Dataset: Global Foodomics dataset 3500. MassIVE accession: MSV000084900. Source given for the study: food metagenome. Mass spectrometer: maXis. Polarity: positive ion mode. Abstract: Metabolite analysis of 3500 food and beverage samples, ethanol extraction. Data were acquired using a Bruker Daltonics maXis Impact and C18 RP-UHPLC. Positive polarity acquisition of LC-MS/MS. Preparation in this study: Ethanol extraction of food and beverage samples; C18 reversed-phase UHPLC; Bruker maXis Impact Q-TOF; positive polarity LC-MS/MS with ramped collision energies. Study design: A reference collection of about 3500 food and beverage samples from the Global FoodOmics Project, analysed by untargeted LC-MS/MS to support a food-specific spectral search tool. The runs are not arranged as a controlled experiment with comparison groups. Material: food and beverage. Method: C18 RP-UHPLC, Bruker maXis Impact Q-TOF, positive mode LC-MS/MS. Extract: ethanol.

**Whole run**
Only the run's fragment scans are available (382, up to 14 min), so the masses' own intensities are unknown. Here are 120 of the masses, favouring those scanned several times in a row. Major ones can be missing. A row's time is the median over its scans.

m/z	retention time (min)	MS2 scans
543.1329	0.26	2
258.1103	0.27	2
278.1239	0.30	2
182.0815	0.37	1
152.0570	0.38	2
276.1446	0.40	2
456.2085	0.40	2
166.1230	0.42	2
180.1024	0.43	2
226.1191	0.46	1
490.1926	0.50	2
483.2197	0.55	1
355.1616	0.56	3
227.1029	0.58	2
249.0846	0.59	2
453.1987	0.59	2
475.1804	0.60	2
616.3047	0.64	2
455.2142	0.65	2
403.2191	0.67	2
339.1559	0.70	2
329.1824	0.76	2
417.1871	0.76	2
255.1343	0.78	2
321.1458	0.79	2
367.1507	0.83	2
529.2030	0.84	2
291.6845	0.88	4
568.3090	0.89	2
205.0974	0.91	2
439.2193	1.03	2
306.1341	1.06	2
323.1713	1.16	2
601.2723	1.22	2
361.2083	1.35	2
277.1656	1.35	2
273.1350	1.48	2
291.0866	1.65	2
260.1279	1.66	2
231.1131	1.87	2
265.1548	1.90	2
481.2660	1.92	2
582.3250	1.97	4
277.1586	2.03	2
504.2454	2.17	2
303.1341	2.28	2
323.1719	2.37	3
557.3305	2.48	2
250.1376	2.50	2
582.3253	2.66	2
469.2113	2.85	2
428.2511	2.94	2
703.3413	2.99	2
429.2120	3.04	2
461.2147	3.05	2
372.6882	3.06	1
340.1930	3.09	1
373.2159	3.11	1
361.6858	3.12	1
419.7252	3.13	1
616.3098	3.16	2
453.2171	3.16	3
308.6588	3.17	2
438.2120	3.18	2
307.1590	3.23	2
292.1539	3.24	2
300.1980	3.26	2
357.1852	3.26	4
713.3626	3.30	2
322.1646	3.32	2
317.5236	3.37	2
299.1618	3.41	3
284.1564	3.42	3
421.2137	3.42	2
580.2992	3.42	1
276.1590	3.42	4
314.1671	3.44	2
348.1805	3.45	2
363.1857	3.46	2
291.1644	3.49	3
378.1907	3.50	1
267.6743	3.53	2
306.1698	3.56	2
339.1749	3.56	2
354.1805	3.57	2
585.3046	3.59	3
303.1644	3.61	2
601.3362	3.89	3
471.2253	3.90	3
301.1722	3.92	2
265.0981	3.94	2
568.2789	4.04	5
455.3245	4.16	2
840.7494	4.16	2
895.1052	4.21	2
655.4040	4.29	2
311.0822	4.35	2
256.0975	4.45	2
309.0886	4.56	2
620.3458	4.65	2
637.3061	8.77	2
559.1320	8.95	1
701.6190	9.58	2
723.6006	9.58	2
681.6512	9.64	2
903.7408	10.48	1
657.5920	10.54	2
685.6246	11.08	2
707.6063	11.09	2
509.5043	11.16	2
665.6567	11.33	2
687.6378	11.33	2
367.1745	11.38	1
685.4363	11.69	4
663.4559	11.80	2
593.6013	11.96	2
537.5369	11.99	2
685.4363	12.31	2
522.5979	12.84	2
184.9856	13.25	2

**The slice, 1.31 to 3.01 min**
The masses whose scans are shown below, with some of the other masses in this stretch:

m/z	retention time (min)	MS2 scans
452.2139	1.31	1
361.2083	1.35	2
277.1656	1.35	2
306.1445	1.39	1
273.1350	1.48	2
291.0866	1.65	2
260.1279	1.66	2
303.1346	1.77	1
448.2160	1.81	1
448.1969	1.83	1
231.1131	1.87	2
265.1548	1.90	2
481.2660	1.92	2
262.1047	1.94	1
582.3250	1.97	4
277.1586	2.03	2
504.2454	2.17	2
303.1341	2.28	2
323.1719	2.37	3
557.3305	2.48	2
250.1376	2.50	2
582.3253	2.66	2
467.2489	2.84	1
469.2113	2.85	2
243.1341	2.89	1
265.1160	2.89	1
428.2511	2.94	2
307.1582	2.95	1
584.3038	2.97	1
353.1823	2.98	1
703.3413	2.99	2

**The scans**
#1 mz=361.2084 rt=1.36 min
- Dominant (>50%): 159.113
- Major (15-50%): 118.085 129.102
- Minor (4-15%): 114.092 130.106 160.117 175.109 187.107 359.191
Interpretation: C15H29N4O6+; most likely C15H28N4O6 as [M+H]+. No structure assigned.
Fragment ions: 114.092: C6H12NO+; 129.102: C6H13N2O+; 159.113: C7H15N2O2+; 175.109: C7H15N2O3+
Ranked candidates for C15H28N4O6 [M+H]+: CC(C)C(NC(=O)CNC(=O)C(NC(=O)C(N)CO)C(C)C)C(=O)O (in silico) 0.12; CC(C)C(NC(=O)C(N)CO)C(=O)NC(C(=O)NCC(=O)O)C(C)C (in silico) 0.03; none of these 0.85

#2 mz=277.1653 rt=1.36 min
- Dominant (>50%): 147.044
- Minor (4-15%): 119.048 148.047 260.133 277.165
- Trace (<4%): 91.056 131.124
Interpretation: Neutral formula C14H20N4O2 ([M+H]+); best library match Coumaroyl agmatine, SMILES NC(N)=NCCCCNC(=O)C=Cc1ccc(O)cc1.
Fragment ions: 119.048: C6H5N3+•; 147.044: C9H7O2+ coumaroyl acylium; 277.165: C14H21N4O2+ precursor

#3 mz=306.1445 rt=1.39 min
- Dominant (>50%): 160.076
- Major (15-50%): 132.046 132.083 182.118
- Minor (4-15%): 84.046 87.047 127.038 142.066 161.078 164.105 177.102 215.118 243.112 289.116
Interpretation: [M+H]+ of C15H19N3O4; best candidate, uncertain: NC(CCC(=O)NCCc1c[nH]c2ccc(O)cc12)C(=O)O. Class: Carboxylic acids and derivatives.
Fragment ions: 127.038: C4H5N3O2+•; 142.066: C10H8N+; 160.076: C10H10NO+; 177.102: C10H13N2O+; 182.118: C10H16NO2+; 215.118: C13H15N2O+ (loss of C2H5NO3)
Ranked candidates for C15H19N3O4 [M+H]+: NC(CCC(=O)NCCc1c[nH]c2ccc(O)cc12)C(=O)O 0.53; NC(=O)CCC(NCCc1c[nH]c2ccc(O)cc12)C(=O)O 0.09; none of these 0.38

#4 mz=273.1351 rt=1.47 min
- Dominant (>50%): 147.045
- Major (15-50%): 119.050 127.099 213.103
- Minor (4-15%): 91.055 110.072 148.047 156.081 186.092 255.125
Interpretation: C14H17N4O2+; most likely C14H16N4O2 as [M+H]+. No structure assigned. Class: Cinnamic acids and derivatives.
Fragment ions: 91.055: C7H7+; 110.072: C5H8N3+; 119.050: C8H7O+; 147.045: C9H7O2+; 156.081: C11H10N+; 186.092: C12H12NO+ (loss of C2H5N3O); 213.103: C13H13N2O+ (loss of CH4N2O); 255.125: C14H15N4O+ (loss of H2O)

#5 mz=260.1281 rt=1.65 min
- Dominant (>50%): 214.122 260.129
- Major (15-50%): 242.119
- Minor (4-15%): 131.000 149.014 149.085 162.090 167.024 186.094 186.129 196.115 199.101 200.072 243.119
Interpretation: Losses from the precursor: CH2O2 to 214.122.

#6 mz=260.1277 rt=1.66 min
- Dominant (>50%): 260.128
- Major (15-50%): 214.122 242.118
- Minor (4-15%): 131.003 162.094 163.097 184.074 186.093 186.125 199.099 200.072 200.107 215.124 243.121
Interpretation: C15H18NO3+; most likely C15H17NO3 as [M+H]+. No structure assigned.
Fragment ions: 199.099: C13H13NO+•; 200.072: C12H10NO2+ (loss of C3H8O); 200.107: C13H14NO+ (loss of C2H4O2); 214.122: C14H16NO+ (loss of CH2O2); 242.118: C15H16NO2+ (loss of H2O); 260.128: C15H18NO3+ precursor

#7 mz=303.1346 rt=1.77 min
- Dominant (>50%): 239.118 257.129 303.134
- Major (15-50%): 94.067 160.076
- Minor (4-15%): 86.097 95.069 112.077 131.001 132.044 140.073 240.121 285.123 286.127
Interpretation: Ion formula C16H19N2O4+; adduct and structure open.
Fragment ions: 86.097: C5H12N+; 112.077: C6H10NO+; 132.044: C8H6NO+; 160.076: C10H10NO+; 239.118: C15H15N2O+ (loss of CH2O2 + H2O); 257.129: C15H17N2O2+ (loss of CH2O2); 303.134: C16H19N2O4+ precursor

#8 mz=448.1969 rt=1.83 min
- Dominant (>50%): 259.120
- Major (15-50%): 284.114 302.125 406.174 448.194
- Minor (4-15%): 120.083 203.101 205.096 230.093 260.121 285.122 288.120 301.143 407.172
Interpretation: [M+H]+ of C19H25N7O6; best candidate, uncertain: NC1=NC2NCC(CNc3ccc(C(=O)NC(CCC(=O)O)C(=O)O)cc3)NC2C(=O)N1.
Fragment ions: 230.093: C12H12N3O2+; 259.120: C13H15N4O2+; 288.120: C11H18N3O6+; 302.125: C14H16N5O3+; 406.174: C18H24N5O6+ (loss of CH2N2); 448.194: C19H26N7O6+ precursor
Ranked candidates for C19H25N7O6 [M+H]+: NC1=NC2NCC(CNc3ccc(C(=O)NC(CCC(=O)O)C(=O)O)cc3)NC2C(=O)N1 0.56; none of these 0.44

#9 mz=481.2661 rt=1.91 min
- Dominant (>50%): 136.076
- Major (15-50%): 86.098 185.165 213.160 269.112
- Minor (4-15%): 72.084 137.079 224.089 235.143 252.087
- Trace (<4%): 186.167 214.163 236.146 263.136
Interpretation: C23H37N4O7+; most likely C23H36N4O7 as [M+H]+. No structure assigned.
Fragment ions: 136.076: C8H10NO+; 185.165: C10H21N2O+; 213.160: C11H21N2O2+; 252.087: C12H14NO5+
Ranked candidates for C23H36N4O7 [M+H]+: CC(C)CC(N)C(=O)NC(C(=O)NC(Cc1ccc(O)cc1)C(=O)NC(CO)C(=O)O)C(C)C 0.06; CCC(C)C(NC(=O)C(N)C(C)C)C(=O)NC(Cc1ccc(O)cc1)C(=O)NC(CO)C(=O)O (in silico) 0.03; CCC(C)C(N)C(=O)NC(C(=O)NC(Cc1ccc(O)cc1)C(=O)NC(CO)C(=O)O)C(C)C (in silico) 0.03; none of these 0.88

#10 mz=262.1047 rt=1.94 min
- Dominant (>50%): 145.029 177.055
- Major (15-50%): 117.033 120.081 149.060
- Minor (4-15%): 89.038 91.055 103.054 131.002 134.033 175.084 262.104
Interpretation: By mass alone: 120.081 C8H10N+, 89.038 C7H5+.

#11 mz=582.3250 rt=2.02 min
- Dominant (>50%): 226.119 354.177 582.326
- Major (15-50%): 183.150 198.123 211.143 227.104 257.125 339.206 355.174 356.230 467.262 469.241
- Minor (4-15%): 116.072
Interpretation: C26H44N7O8+; most likely C26H43N7O8 as [M+H]+. No structure assigned.
Fragment ions: 116.072: C5H10NO2+; 183.150: C10H19N2O+; 211.143: C9H17N5O+•; 226.119: C10H16N3O3+; 227.104: C10H15N2O4+; 257.125: C10H17N4O4+; 354.177: C15H24N5O5+; 355.174: C14H23N6O5+; 467.262: C21H35N6O6+; 469.241: C20H33N6O7+; 582.326: C26H44N7O8+ precursor
Ranked candidates for C26H43N7O8 [M+H]+: CCC(C)C(N)C(=O)N1CCCC1C(=O)NC(CCC(N)=O)C(=O)NC(CCC(N)=O)C(=O)N1CCCC1C(=O)O (in silico) 0.12; none of these 0.88

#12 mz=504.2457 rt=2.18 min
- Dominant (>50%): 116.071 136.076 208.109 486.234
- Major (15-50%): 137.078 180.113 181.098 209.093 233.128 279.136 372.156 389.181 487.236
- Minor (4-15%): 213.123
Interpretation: C24H34N5O7+; most likely C24H33N5O7 as [M+H]+. No structure assigned. Class: Polypeptides.
Fragment ions: 116.071: C5H10NO2+; 136.076: C8H10NO+; 180.113: C9H14N3O+; 181.098: C9H13N2O2+; 208.109: C10H14N3O2+; 209.093: C10H13N2O3+; 233.128: C11H15N5O+•; 279.136: C14H19N2O4+; 372.156: C19H22N3O5+; 486.234: C24H32N5O6+ (loss of H2O)
Ranked candidates for C24H33N5O7 [M+H]+: NC(=O)CCC(N)C(=O)N1CCCC1C(=O)NC(Cc1ccc(O)cc1)C(=O)N1CCCC1C(=O)O (in silico) 0.21; none of these 0.79

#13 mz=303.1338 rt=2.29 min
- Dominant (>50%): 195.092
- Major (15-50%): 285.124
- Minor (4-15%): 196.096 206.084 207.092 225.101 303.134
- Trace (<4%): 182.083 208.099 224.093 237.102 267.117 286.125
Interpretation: [M+H]+ of C16H18N2O4; best candidate, uncertain: Aspergillspin B, OCC(O)C(O)CC(O)c1nccc2c1[nH]c1ccccc12.
Fragment ions: 195.092: C13H11N2+; 207.092: C14H11N2+; 285.124: C16H17N2O3+ (loss of H2O); 303.134: C16H19N2O4+ precursor
Ranked candidates for C16H18N2O4 [M+H]+: Aspergillspin B, OCC(O)C(O)CC(O)c1nccc2c1[nH]c1ccccc12 0.63; none of these 0.37

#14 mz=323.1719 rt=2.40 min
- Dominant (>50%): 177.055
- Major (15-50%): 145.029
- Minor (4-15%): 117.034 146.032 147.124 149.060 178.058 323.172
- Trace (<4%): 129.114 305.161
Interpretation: C15H23N4O4+; most likely C15H22N4O4 as [M+H]+. No structure assigned.
Fragment ions: 117.034: C8H5O+; 145.029: C9H5O2+; 147.124: C5H15N4O+; 149.060: C9H9O2+; 177.055: C10H9O3+; 323.172: C15H23N4O4+ precursor
Ranked candidates for C15H22N4O4 [M+H]+: COc1cc(C=CC(=O)NCCC(O)CNC(=N)N)ccc1O (in silico) 0.11; COc1cc(C=CC(=O)NCC(O)CCNC(=N)N)ccc1O (in silico) 0.03; none of these 0.86

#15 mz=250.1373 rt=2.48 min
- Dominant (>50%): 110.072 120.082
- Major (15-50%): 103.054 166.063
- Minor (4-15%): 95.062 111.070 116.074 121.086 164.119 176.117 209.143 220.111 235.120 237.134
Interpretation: By mass alone: 164.119 C9H14N3+, 103.054 C8H7+.

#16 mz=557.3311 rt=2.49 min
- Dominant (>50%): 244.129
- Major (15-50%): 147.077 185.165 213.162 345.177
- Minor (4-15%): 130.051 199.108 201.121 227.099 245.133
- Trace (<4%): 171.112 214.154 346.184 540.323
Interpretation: C25H45N6O8+; most likely C25H44N6O8 as [M+H]+. No structure assigned.
Fragment ions: 130.051: C5H8NO3+; 147.077: C5H11N2O3+; 185.165: C10H21N2O+; 199.108: C9H15N2O3+; 227.099: C5H15N4O6+; 244.129: C10H18N3O4+; 345.177: C14H25N4O6+

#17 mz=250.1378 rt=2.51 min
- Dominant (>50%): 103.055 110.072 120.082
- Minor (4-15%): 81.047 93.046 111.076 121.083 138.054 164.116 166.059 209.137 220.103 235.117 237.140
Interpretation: Ranked ion formulas (unconfirmed): C13H20N3S+, score 0.53. If right, neutral C13H19N3S, [M+H]+. Assuming C13H20N3S+: fragment formulas: 120.082 C8H10N+, 110.072 C5H8N3+, 103.055 C8H7+.

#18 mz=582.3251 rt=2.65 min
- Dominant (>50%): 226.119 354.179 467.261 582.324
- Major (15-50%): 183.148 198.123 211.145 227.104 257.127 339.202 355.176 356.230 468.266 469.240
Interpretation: C26H44N7O8+; most likely C26H43N7O8 as [M+H]+. No structure assigned.
Fragment ions: 198.123: C7H14N6O+•; 211.145: C11H19N2O2+; 226.119: C10H16N3O3+; 227.104: C11H11N6+; 339.202: C15H31O8+; 354.179: C15H24N5O5+; 355.176: C18H27O7+; 467.261: C21H35N6O6+; 582.324: C26H44N7O8+ precursor
Ranked candidates for C26H43N7O8 [M+H]+: CCC(C)C(N)C(=O)N1CCCC1C(=O)NC(CCC(N)=O)C(=O)NC(CCC(N)=O)C(=O)N1CCCC1C(=O)O (in silico) 0.12; none of these 0.88

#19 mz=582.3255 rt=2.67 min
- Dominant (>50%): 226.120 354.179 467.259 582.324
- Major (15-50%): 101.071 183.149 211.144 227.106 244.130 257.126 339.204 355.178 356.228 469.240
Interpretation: C26H44N7O8+; most likely C26H43N7O8 as [M+H]+. No structure assigned.
Fragment ions: 101.071: C4H9N2O+; 183.149: C10H19N2O+; 211.144: C11H19N2O2+; 226.120: C10H16N3O3+; 227.106: C13H13N3O+•; 257.126: C12H19NO5+•; 339.204: C16H27N4O4+; 354.179: C15H24N5O5+; 355.178: C21H25NO4+•; 469.240: C20H33N6O7+; 582.324: C26H44N7O8+ precursor
Ranked candidates for C26H43N7O8 [M+H]+: CCC(C)C(N)C(=O)N1CCCC1C(=O)NC(CCC(N)=O)C(=O)NC(CCC(N)=O)C(=O)N1CCCC1C(=O)O (in silico) 0.12; none of these 0.88

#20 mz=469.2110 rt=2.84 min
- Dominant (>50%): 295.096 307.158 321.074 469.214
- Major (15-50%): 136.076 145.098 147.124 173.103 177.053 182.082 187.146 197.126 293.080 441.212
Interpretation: Losses from the precursor: C6H10O5 to 307.158. By mass alone: 147.124 C5H15N4O+, 145.098 C6H13N2O2+, 136.076 C8H10NO+.

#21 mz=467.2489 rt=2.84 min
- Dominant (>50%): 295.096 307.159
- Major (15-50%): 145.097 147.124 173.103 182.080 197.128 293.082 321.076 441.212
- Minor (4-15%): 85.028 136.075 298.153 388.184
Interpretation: By mass alone: 147.124 C5H15N4O+, 145.097 C6H13N2O2+, 85.028 C4H5O2+.

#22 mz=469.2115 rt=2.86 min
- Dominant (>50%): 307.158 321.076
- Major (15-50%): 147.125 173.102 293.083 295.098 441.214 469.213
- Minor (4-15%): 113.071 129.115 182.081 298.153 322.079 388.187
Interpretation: Losses from the precursor: C6H10O5 to 307.158. By mass alone: 147.125 C5H15N4O+, 113.071 C5H9N2O+.

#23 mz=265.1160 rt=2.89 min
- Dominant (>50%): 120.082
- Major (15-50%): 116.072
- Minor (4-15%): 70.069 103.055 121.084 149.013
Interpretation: C11H18N2NaO4+; most likely C11H18N2O4 as [M+Na]+. No structure assigned. Class: Carboxylic acids and derivatives. This ion alone may not settle the call.
Fragment ions: 103.055: C8H7+; 120.082: C8H10N+

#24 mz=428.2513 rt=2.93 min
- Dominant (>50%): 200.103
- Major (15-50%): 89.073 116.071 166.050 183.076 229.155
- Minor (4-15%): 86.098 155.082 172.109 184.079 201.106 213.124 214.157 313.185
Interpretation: C19H34N5O6+; most likely C19H33N5O6 as [M+H]+. No structure assigned.
Fragment ions: 86.098: C5H12N+; 116.071: C5H10NO2+; 155.082: C7H11N2O2+; 166.050: C8H8NO3+; 172.109: C7H14N3O2+; 183.076: C8H11N2O3+; 200.103: C8H14N3O3+; 213.124: C10H17N2O3+; 229.155: C11H21N2O3+
Ranked candidates for C19H33N5O6 [M+H]+: CC(C)CC(NC(=O)C(CCC(N)=O)NC(=O)C(C)N)C(=O)N1CCCC1C(=O)O (in silico) 0.06; CCC(C)C(NC(=O)C(CCC(N)=O)NC(=O)C(C)N)C(=O)N1CCCC1C(=O)O (in silico) 0.06; none of these 0.88

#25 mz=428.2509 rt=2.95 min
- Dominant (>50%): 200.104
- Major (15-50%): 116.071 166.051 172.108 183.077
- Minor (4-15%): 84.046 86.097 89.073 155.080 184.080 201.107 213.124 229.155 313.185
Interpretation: C19H34N5O6+; most likely C19H33N5O6 as [M+H]+. No structure assigned.
Fragment ions: 86.097: C5H12N+; 116.071: C5H10NO2+; 155.080: C5H9N5O+•; 166.051: C8H8NO3+; 172.108: C7H14N3O2+; 183.077: C8H11N2O3+; 200.104: C8H14N3O3+; 213.124: C10H17N2O3+; 229.155: C11H21N2O3+
Ranked candidates for C19H33N5O6 [M+H]+: CC(C)CC(NC(=O)C(CCC(N)=O)NC(=O)C(C)N)C(=O)N1CCCC1C(=O)O (in silico) 0.06; CCC(C)C(NC(=O)C(CCC(N)=O)NC(=O)C(C)N)C(=O)N1CCCC1C(=O)O (in silico) 0.06; none of these 0.88

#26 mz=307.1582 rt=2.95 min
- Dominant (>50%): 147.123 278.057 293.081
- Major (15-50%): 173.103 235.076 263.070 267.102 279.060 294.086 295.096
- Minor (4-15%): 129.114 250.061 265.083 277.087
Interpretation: Likely metal adduct ion.

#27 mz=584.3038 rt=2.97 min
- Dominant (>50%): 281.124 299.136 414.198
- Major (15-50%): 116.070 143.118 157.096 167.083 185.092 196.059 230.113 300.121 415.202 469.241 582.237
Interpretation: By mass alone: 143.118 C7H15N2O+, 116.070 C5H10NO2+.

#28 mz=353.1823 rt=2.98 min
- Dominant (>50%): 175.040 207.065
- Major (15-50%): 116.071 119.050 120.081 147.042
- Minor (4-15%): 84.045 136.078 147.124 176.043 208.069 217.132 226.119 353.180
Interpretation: C16H25N4O5+; most likely C16H24N4O5 as [M+H]+. No structure assigned. Class: Cinnamic acids and derivatives.
Fragment ions: 84.045: C4H6NO+; 116.071: C5H10NO2+; 119.050: C8H7O+; 120.081: C8H10N+; 147.042: C7H5N3O+•; 147.124: C5H15N4O+; 175.040: C10H7O3+; 207.065: C11H11O4+; 226.119: C10H16N3O3+; 353.180: C16H25N4O5+ precursor
Ranked candidates for C16H24N4O5 [M+H]+: COc1cc(C=CC(=O)NCCC(O)CN=C(N)N)cc(OC)c1O (in silico) 0.15; COc1cc(C=CC(=O)NCC(O)CCN=C(N)N)cc(OC)c1O (in silico) 0.03; none of these 0.82

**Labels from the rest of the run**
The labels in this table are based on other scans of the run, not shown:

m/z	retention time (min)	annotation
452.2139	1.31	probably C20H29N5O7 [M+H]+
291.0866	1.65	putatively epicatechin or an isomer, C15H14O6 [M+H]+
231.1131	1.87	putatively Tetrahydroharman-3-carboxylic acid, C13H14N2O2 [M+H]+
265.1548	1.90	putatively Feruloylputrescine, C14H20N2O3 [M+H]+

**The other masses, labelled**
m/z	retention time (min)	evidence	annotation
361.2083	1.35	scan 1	probably C15H28N4O6 [M+H]+
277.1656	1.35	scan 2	putatively Coumaroyl agmatine, C14H20N4O2 [M+H]+
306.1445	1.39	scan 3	tentatively NC(CCC(=O)NCCc1c[nH]c2ccc(O)cc12)C(=O)O, C15H19N3O4 [M+H]+
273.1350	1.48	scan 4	probably C14H16N4O2 [M+H]+
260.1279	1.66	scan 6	probably C15H17NO3 [M+H]+
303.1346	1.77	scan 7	C16H19N2O4+
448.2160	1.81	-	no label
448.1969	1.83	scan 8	tentatively NC1=NC2NCC(CNc3ccc(C(=O)NC(CCC(=O)O)C(=O)O)cc3)NC2C(=O)N1, C19H25N7O6 [M+H]+
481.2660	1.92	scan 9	probably C23H36N4O7 [M+H]+
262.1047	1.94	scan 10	no label
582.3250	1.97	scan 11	probably C26H43N7O8 [M+H]+
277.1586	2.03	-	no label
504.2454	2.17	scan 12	probably C24H33N5O7 [M+H]+
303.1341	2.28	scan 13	tentatively Aspergillspin B, C16H18N2O4 [M+H]+
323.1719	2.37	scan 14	probably C15H22N4O4 [M+H]+
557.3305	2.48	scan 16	probably C25H44N6O8 [M+H]+
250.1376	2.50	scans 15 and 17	no label
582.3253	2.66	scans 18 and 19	probably C26H43N7O8 [M+H]+
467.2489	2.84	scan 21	no label
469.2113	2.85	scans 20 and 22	no label
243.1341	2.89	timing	probably [M+H]+ of the molecule that gives 265.1160 (C11H18N2O4)
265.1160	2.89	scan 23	probably C11H18N2O4 [M+Na]+
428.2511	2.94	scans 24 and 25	probably C19H33N5O6 [M+H]+
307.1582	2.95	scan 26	probably a metal adduct ion
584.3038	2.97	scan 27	no label
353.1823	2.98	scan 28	probably C16H24N4O5 [M+H]+
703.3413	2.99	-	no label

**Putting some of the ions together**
- At 2.89 min, 2 masses probably come from one molecule, C11H18N2O4: 265.1160 [M+Na]+ and 243.1341 [M+H]+.